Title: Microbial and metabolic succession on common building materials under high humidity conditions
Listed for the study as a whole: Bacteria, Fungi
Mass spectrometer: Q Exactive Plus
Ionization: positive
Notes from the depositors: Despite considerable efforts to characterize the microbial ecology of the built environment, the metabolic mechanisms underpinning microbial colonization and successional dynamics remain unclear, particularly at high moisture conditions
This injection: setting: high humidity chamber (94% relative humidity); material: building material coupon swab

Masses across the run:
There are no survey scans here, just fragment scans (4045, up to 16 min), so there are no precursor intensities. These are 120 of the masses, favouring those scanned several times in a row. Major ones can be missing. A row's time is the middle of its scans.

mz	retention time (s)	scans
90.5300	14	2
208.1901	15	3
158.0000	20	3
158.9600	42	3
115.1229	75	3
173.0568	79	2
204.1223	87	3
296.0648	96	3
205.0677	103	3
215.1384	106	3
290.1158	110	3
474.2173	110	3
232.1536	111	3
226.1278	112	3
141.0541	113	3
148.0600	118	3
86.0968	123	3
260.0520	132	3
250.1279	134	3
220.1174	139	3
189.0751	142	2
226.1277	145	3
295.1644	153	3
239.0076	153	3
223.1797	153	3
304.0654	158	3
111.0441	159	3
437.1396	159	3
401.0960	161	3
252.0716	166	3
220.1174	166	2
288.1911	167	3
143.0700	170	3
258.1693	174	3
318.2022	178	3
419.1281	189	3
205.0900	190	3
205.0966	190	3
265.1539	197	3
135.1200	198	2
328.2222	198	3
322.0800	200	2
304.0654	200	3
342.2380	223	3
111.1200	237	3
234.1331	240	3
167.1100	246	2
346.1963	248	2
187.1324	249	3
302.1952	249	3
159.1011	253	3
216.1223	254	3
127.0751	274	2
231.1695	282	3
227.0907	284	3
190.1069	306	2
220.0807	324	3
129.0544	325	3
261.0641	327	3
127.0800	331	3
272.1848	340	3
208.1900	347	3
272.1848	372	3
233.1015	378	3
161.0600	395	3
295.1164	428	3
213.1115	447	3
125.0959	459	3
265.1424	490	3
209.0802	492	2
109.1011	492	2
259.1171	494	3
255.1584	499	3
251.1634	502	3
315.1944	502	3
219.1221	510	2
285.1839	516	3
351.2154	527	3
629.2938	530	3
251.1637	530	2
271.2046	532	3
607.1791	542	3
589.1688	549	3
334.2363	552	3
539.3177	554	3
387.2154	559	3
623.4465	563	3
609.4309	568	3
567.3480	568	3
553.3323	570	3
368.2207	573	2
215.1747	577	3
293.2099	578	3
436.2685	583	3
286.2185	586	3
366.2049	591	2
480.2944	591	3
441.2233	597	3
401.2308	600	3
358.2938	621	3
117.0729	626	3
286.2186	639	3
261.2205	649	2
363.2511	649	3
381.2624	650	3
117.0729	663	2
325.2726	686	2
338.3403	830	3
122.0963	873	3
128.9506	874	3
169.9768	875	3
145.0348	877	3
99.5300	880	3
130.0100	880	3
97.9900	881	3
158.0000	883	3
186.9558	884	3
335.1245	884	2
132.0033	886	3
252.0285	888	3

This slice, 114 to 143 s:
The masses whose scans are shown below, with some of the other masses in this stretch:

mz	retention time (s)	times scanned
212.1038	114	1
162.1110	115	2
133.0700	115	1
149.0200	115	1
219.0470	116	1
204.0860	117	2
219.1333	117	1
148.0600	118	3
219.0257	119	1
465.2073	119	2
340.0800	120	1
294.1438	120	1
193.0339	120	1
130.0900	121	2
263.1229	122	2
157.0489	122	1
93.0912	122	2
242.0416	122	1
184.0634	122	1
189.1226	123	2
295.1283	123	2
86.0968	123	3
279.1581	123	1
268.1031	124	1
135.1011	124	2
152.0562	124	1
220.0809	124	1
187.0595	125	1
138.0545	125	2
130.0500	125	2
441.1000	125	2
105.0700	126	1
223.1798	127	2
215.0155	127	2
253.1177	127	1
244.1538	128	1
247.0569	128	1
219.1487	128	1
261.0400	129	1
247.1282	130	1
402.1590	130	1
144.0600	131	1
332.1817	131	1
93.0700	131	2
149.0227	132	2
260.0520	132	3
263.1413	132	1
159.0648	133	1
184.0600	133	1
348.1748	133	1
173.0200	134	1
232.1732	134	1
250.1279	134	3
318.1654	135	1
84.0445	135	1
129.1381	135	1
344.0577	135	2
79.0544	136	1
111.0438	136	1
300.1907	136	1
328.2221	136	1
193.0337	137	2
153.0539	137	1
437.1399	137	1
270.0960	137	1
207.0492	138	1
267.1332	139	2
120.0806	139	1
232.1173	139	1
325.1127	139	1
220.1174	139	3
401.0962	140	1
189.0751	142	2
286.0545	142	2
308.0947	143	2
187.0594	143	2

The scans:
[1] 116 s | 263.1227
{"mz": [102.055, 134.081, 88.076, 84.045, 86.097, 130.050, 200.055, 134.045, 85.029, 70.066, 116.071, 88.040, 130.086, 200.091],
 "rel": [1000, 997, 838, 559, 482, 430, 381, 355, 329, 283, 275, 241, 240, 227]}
Ion C10H19N2O6+, likely [M+H]+ of C10H18N2O6; structure open. Estimated probability 0.94. Likely class: Carboxylic acids and derivatives.
Candidates for C10H18N2O6 [M+H]+, with the chance of each:
- COCCC(NC(=O)CCC(N)C(=O)O)C(=O)O (in silico): 21%
- not listed: 79%

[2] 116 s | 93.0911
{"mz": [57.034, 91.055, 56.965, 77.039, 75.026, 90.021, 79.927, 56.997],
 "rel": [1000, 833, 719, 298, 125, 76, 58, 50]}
Unassigned.

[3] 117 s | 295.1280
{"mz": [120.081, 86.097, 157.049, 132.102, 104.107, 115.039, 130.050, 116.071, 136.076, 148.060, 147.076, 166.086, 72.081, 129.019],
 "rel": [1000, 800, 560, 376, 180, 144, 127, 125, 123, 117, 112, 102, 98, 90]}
Fragment formulas: 157.049 C7H9O4+, 132.102 C6H14NO2+, 120.081 C8H10N+, 115.039 C5H7O3+, 104.107 C5H14NO+, 86.097 C5H12N+. Ion C14H19N2O5+, likely [M+H]+ of C14H18N2O5; structure open. Estimated probability 0.87. Likely class: Carboxylic acids and derivatives.

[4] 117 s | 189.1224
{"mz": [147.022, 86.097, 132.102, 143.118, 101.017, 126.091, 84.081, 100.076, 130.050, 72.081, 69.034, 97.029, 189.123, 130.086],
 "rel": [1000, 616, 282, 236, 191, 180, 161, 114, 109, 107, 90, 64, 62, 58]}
Fragment formulas: 132.102 C6H14NO2+, 86.097 C5H12N+. Ion C8H17N2O3+, likely [M+H]+ of C8H16N2O3; structure open. Estimated probability 0.92. Likely class: Carboxylic acids and derivatives.
Candidates for C8H16N2O3 [M+H]+, with the chance of each:
- Gly-Ile, CCC(C)C(NC(=O)CN)C(=O)O: 29%
- not listed: 71%

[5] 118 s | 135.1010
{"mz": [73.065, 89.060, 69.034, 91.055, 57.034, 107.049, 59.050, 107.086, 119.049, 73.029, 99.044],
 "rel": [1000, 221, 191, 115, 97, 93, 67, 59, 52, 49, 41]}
Likely 2-(2-Ethoxyethoxy)ethanol, CCOCCOCCO (C6H14O3, [M+H]+). Estimated probability 0.77. Likely class: Organooxygen compounds.
Candidates for C6H14O3 [M+H]+, with the chance of each:
- 2-(2-Ethoxyethoxy)ethanol, CCOCCOCCO: 77%
- not listed: 23%

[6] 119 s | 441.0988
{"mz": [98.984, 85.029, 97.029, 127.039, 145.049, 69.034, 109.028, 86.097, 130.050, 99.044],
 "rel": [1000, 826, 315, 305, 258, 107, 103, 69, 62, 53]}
Ion C12H26O15P+, likely [M+H]+ of C12H25O15P; structure open. Estimated probability 0.84.

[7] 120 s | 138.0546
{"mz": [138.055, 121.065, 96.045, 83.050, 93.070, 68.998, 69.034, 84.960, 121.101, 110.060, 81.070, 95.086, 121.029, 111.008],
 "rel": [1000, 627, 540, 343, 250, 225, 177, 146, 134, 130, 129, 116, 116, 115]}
Assigned ions: 96.045 C5H6NO+, 83.050 C5H7O+. The ion is C7H8NO2+. May be an in-source fragment.

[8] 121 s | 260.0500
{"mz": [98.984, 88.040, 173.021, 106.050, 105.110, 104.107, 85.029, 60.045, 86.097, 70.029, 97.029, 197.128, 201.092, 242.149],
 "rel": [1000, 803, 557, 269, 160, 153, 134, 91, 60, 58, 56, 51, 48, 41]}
Fragments with one fitting formula: 106.050 C3H8NO3+, 88.040 C3H6NO2+, 70.029 C3H4NO+, 60.045 C2H6NO+.

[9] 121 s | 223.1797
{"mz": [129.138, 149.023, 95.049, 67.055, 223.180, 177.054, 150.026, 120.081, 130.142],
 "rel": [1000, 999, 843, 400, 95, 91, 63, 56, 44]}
Ion C13H23N2O+, likely [M+H]+ of C13H22N2O; structure open. Estimated probability 0.99.
Candidates for C13H22N2O [M+H]+, with the chance of each:
- Nigragillin, CC=CC=CC(=O)N1CC(C)N(C)CC1C: 28%
- 1-(2,4,6-trimethylpiperazin-1-yl)hexa-2,4-dien-1-one, CC=CC=CC(=O)N1C(C)CN(C)CC1C: 10%
- not listed: 62%

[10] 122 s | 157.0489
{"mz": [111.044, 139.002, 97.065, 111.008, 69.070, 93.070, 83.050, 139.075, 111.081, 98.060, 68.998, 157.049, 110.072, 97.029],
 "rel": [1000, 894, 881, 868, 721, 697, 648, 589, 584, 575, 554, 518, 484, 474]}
Precursor loses CH2O2 to 111.044, C2H6O to 111.008, C2H4O2 to 97.029, C2H2O3 to 83.050. Fragments with one fitting formula: 111.008 C5H3O3+, 97.065 C6H9O+, 97.029 C5H5O2+, 83.050 C5H7O+, 69.070 C5H9+.

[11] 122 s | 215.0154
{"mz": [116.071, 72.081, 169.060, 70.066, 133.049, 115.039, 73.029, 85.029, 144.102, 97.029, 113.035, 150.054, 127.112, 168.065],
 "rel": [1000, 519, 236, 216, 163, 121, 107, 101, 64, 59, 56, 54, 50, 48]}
Fragments with one fitting formula: 115.039 C5H7O3+, 85.029 C4H5O2+, 73.029 C3H5O2+.

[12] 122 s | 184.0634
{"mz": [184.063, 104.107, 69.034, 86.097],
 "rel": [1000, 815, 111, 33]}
Assigned product ions: 104.107 C5H14NO+, 86.097 C5H12N+, 69.034 C4H5O+. The ion is C5H14NO4S+. Estimated probability 1.00. Likely class: Organic sulfuric acids and derivatives.

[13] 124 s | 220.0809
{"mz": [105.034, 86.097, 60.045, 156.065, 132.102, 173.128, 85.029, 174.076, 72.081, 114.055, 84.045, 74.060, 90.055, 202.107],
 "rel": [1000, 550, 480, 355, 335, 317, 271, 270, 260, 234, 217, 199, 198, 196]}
Ion C8H14NO6+, likely [M+H]+ of C8H13NO6; structure open. Estimated probability 1.00.
Candidates for C8H13NO6 [M+H]+, with the chance of each:
- CC(=O)NC1C(=O)OC(CO)C(O)C1O: 39%
- 2-(1-carboxyethylamino)pentanedioic acid, CC(NC(CCC(=O)O)C(=O)O)C(=O)O: 20%
- not listed: 41%

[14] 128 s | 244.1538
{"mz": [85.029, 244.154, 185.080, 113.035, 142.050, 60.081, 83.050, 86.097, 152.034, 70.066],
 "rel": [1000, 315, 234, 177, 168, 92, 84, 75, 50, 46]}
Fragments are those of a acylcarnitine. Mass fits CAR 5:1, C12H21NO4, as [M+H]+.

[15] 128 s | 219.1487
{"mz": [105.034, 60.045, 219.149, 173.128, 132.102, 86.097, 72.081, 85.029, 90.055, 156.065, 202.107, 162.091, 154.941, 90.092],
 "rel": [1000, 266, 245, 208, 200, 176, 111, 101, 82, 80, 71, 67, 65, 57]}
Ion C13H19N2O+, likely [M+H]+ of C13H18N2O; structure open. Estimated probability 0.83.
Candidates for C13H18N2O [M+H]+, with the chance of each:
- N-[3-(cyclopropylamino)propyl]benzamide, O=C(NCCCNC1CC1)c1ccccc1: 8%
- N-[3-(prop-2-enylamino)propyl]benzamide, C=CCNCCCNC(=O)c1ccccc1: 5%
- not listed: 87%

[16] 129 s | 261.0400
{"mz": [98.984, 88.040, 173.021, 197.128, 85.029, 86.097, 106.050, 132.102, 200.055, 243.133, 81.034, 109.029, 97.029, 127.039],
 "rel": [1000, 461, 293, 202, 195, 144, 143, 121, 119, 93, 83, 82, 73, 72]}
Fragments with one fitting formula: 109.029 C6H5O2+, 106.050 C3H8NO3+, 97.029 C5H5O2+, 88.040 C3H6NO2+, 81.034 C5H5O+.

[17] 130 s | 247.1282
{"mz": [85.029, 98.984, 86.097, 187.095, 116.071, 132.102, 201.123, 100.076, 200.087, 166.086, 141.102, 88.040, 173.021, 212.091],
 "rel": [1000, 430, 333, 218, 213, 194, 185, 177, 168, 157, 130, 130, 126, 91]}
Fragment formulas: 132.102 C6H14NO2+, 116.071 C5H10NO2+, 86.097 C5H12N+, 85.029 C4H5O2+. Ion C10H19N2O5+, likely [M+H]+ of C10H18N2O5; structure open. Estimated probability 0.97. Likely class: Carboxylic acids and derivatives.

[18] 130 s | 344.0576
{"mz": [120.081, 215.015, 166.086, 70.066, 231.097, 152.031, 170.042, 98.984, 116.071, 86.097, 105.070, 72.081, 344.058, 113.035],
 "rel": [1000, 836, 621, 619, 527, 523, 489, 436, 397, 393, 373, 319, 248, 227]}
Assigned ions: 215.015 C6H8NaO7+, 120.081 C8H10N+. Ion C11H15NNaO10+, likely [M+Na]+ of C11H15NO10; structure open. Estimated probability 0.97. Likely class: Carboxylic acids and derivatives.
Candidates for C11H15NO10 [M+Na]+, with the chance of each:
- O=C(O)CCC(NC(=O)CC(O)(CC(=O)O)C(=O)O)C(=O)O: 8%
- O=C(O)CCC(NC(=O)C(O)(CC(=O)O)CC(=O)O)C(=O)O: 4%
- not listed: 88%

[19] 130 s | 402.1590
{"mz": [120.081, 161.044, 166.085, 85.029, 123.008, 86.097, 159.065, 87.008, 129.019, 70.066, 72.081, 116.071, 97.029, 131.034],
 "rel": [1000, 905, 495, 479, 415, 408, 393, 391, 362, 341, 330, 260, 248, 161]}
Fragments with one fitting formula: 129.019 C5H5O4+, 120.081 C8H10N+, 87.008 C3H3O3+, 86.097 C5H12N+, 85.029 C4H5O2+. Possible markers: 120.081 (phenylalanine immonium), 86.097 (leucine or isoleucine immonium).

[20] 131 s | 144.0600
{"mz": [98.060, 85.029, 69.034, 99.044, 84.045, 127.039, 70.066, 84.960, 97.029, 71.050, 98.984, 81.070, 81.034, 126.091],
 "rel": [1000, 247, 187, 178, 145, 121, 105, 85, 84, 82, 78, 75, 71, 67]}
Fragments with one fitting formula: 81.070 C6H9+, 71.050 C4H7O+, 70.066 C4H8N+, 69.034 C4H5O+.

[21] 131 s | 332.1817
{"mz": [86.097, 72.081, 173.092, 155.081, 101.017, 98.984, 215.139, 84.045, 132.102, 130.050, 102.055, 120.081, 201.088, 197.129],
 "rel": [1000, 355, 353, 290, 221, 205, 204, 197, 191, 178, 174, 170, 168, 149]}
Tentative composition C14H26N3O6+. A better scan would help confirm this. Estimated probability 0.66.
Candidates for C14H25N3O6 [M+H]+, with the chance of each:
- Ile-Glu-Ala, CCC(C)C(N)C(=O)NC(CCC(=O)O)C(=O)NC(C)C(=O)O: 5%
- Glu-Ala-Leu, CC(C)CC(NC(=O)C(C)NC(=O)C(N)CCC(=O)O)C(=O)O: 5%
- Ala-Glu-Ile, CCC(C)C(NC(=O)C(CCC(=O)O)NC(=O)C(C)N)C(=O)O: 5%
- not listed: 85%

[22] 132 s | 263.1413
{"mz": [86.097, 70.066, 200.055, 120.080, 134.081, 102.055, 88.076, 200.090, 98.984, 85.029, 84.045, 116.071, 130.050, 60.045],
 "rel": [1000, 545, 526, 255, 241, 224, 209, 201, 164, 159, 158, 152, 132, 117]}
Ion C11H23N2O3S+, likely [M+H]+ of C11H22N2O3S; structure open. Estimated probability 0.72. Likely class: Carboxylic acids and derivatives.

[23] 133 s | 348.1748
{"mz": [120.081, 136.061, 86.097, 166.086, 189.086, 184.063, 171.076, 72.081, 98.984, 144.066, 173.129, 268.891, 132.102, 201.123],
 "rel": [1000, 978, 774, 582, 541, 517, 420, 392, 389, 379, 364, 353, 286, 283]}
Fragments with one fitting formula: 171.076 C7H11N2O3+, 144.066 C6H10NO3+, 120.081 C8H10N+, 86.097 C5H12N+, 72.081 C4H10N+. Possible markers: 120.081 (phenylalanine immonium), 86.097 (leucine or isoleucine immonium).

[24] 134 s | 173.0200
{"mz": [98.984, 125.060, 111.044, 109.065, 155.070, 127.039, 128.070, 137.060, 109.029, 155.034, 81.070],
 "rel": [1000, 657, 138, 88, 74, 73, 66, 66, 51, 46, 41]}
Ion C3H10O6P+, likely [M+H]+ of C3H9O6P; structure open. Estimated probability 0.95.
Candidates for C3H9O6P [M+H]+, with the chance of each:
- Glycerol 3-phosphate, O=P(O)(O)OCC(O)CO: 35%
- 1,1-dihydroxypropan-2-yl dihydrogen phosphate, CC(OP(=O)(O)O)C(O)O: 7%
- Glycerol 2-phosphate, O=P(O)(O)OC(CO)CO: 6%
- not listed: 52%

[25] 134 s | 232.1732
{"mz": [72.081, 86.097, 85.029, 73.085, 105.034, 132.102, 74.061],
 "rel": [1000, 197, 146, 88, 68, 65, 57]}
[M+H]+ of C11H22N2O3; a weak lead is H-Ile-Val-OH, CCC(C)C(N)C(=O)NC(C(=O)O)C(C)C or something close to it. Estimated probability 0.64. Likely class: Carboxylic acids and derivatives. What was isolated is the M+1 isotope of that ion.

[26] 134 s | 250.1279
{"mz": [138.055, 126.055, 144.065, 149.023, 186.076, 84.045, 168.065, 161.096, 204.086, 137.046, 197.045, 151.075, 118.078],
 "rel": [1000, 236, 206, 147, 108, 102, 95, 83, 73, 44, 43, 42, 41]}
Tentatively CCOC1OC(CO)C(O)C(O)C1NC(C)=O (C10H19NO6, [M+H]+). Estimated probability 0.64. Likely class: Organooxygen compounds.
Candidates for C10H19NO6 [M+H]+, with the chance of each:
- CCOC1OC(CO)C(O)C(O)C1NC(C)=O: 64%
- not listed: 36%

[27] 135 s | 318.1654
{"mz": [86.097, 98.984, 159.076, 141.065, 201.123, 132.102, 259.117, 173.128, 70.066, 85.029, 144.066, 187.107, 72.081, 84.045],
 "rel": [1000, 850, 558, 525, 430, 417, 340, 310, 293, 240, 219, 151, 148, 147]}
Assigned product ions: 201.123 C9H17N2O3+, 159.076 C6H11N2O3+, 141.065 C6H9N2O2+, 86.097 C5H12N+. Ion C13H24N3O6+, likely [M+H]+ of C13H23N3O6; structure open. Estimated probability 0.78.
Candidates for C13H23N3O6 [M+H]+, with the chance of each:
- Asp-Ala-Leu, CC(C)CC(NC(=O)C(C)NC(=O)C(N)CC(=O)O)C(=O)O: 14%
- Asp-Ala-Ile, CCC(C)C(NC(=O)C(C)NC(=O)C(N)CC(=O)O)C(=O)O: 11%
- Ala-Asp-Leu, CC(C)CC(NC(=O)C(CC(=O)O)NC(=O)C(C)N)C(=O)O: 11%
- Ala-Asp-Ile, CCC(C)C(NC(=O)C(CC(=O)O)NC(=O)C(C)N)C(=O)O: 8%
- Gly-Glu-Ile, CCC(C)C(NC(=O)C(CCC(=O)O)NC(=O)CN)C(=O)O: 4%
- not listed: 52%

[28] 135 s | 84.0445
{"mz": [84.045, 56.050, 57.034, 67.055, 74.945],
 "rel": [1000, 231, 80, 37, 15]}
Ion C4H6NO+, likely [M+H]+ of C4H5NO; structure open. A better scan would help confirm this. Estimated probability 0.86.
Candidates for C4H5NO [M+H]+, with the chance of each:
- 1-azabicyclo[2.1.0]pentan-5-one, O=C1C2CCN12: 11%
- 1-(2H-azirin-3-yl)ethanone, CC(=O)C1=NC1: 4%
- not listed: 85%

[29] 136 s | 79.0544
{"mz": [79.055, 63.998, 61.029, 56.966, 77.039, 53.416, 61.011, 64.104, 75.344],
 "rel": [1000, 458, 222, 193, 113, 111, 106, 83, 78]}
The ion is C6H7+. May be an in-source fragment.

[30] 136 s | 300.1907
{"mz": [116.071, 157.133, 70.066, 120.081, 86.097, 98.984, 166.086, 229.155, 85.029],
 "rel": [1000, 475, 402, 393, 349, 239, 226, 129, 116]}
Tentative composition C14H26N3O4+. The call may need more than this one scan. Estimated probability 0.64.

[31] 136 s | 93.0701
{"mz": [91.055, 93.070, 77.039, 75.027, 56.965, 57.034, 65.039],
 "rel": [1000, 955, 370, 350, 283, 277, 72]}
The ion is C7H9+. A better scan would help confirm this.

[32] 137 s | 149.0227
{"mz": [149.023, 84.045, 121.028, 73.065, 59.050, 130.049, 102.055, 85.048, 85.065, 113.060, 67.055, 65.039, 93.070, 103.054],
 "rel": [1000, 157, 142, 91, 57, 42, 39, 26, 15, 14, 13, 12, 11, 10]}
Assigned ions: 121.028 C7H5O2+, 65.039 C5H5+. Tentative composition C8H5O3+. May be an in-source fragment.

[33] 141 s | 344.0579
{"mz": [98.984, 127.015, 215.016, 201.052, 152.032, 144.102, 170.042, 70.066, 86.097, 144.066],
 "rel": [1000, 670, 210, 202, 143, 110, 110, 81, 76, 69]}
Ion C11H15NNaO10+, likely [M+Na]+ of C11H15NO10; structure open. Estimated probability 0.91. Likely class: Carboxylic acids and derivatives.
Candidates for C11H15NO10 [M+Na]+, with the chance of each:
- NC(CCC(=O)OC(CC(=O)O)(CC(=O)O)C(=O)O)C(=O)O: 7%
- NC(CCC(=O)OC(C(=O)O)C(CC(=O)O)C(=O)O)C(=O)O: 3%
- O=C(O)CCC(NC(=O)C(O)(CC(=O)O)CC(=O)O)C(=O)O: 3%
- O=C(O)CCC(NC(=O)CC(O)(CC(=O)O)C(=O)O)C(=O)O: 3%
- not listed: 84%

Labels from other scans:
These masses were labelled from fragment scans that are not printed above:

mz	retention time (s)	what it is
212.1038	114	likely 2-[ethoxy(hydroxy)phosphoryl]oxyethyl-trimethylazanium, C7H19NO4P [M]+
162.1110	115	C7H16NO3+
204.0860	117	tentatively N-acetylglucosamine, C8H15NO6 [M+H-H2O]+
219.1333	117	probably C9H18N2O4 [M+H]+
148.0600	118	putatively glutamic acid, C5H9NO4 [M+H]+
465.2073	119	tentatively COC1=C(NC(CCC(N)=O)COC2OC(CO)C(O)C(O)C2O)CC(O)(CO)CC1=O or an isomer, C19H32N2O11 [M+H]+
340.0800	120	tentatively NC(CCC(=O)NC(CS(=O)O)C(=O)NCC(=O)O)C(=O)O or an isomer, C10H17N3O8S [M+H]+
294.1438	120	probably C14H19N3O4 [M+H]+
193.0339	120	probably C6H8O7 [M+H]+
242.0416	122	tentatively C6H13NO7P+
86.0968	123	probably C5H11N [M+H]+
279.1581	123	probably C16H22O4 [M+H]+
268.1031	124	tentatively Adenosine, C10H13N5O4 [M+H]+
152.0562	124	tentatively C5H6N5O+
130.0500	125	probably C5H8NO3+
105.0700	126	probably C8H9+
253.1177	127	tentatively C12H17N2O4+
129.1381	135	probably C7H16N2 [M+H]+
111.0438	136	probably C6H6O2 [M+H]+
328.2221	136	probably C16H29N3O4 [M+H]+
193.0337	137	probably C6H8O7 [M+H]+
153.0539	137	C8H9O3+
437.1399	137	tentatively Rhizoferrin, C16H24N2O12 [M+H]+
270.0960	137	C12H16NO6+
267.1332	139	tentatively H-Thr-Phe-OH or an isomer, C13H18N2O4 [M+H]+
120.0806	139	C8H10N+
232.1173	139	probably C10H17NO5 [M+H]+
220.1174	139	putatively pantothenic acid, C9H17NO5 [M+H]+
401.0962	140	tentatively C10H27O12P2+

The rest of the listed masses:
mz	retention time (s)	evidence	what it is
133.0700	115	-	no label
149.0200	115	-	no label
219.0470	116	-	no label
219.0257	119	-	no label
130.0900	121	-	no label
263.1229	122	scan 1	probably C10H18N2O6 [M+H]+
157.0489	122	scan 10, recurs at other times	no label (perhaps background, or a peak's tail)
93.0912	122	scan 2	no label
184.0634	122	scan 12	C5H14NO4S+
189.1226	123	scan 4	probably C8H16N2O3 [M+H]+
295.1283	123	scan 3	probably C14H18N2O5 [M+H]+
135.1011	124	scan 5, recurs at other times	likely 2-(2-Ethoxyethoxy)ethanol, C6H14O3 [M+H]+, usually a lab contaminant (perhaps background, or a peak's tail)
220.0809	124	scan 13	probably C8H13NO6 [M+H]+
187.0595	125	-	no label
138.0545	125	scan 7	probably C7H8NO2+
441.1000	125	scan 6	probably C12H25O15P [M+H]+
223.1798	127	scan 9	probably C13H22N2O [M+H]+
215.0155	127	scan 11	no label
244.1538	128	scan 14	CAR 5:1, C12H21NO4 [M+H]+
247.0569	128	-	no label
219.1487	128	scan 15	probably C13H18N2O [M+H]+
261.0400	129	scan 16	no label
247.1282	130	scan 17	probably C10H18N2O5 [M+H]+
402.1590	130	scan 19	no label
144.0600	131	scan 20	no label
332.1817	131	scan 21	tentatively C14H26N3O6+
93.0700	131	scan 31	probably C7H9+
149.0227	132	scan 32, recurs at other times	tentatively C8H5O3+ (perhaps background, or a peak's tail)
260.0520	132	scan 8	no label
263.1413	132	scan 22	probably C11H22N2O3S [M+H]+
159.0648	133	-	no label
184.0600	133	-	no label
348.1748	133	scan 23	no label
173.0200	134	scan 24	probably C3H9O6P [M+H]+
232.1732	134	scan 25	perhaps an isotope peak of C11H23N2O3+
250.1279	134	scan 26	tentatively CCOC1OC(CO)C(O)C(O)C1NC(C)=O, C10H19NO6 [M+H]+
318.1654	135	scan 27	probably C13H23N3O6 [M+H]+
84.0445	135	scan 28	probably C4H5NO [M+H]+
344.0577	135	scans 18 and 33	probably C11H15NO10 [M+Na]+
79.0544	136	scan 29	probably C6H7+
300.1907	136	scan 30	tentatively C14H26N3O4+
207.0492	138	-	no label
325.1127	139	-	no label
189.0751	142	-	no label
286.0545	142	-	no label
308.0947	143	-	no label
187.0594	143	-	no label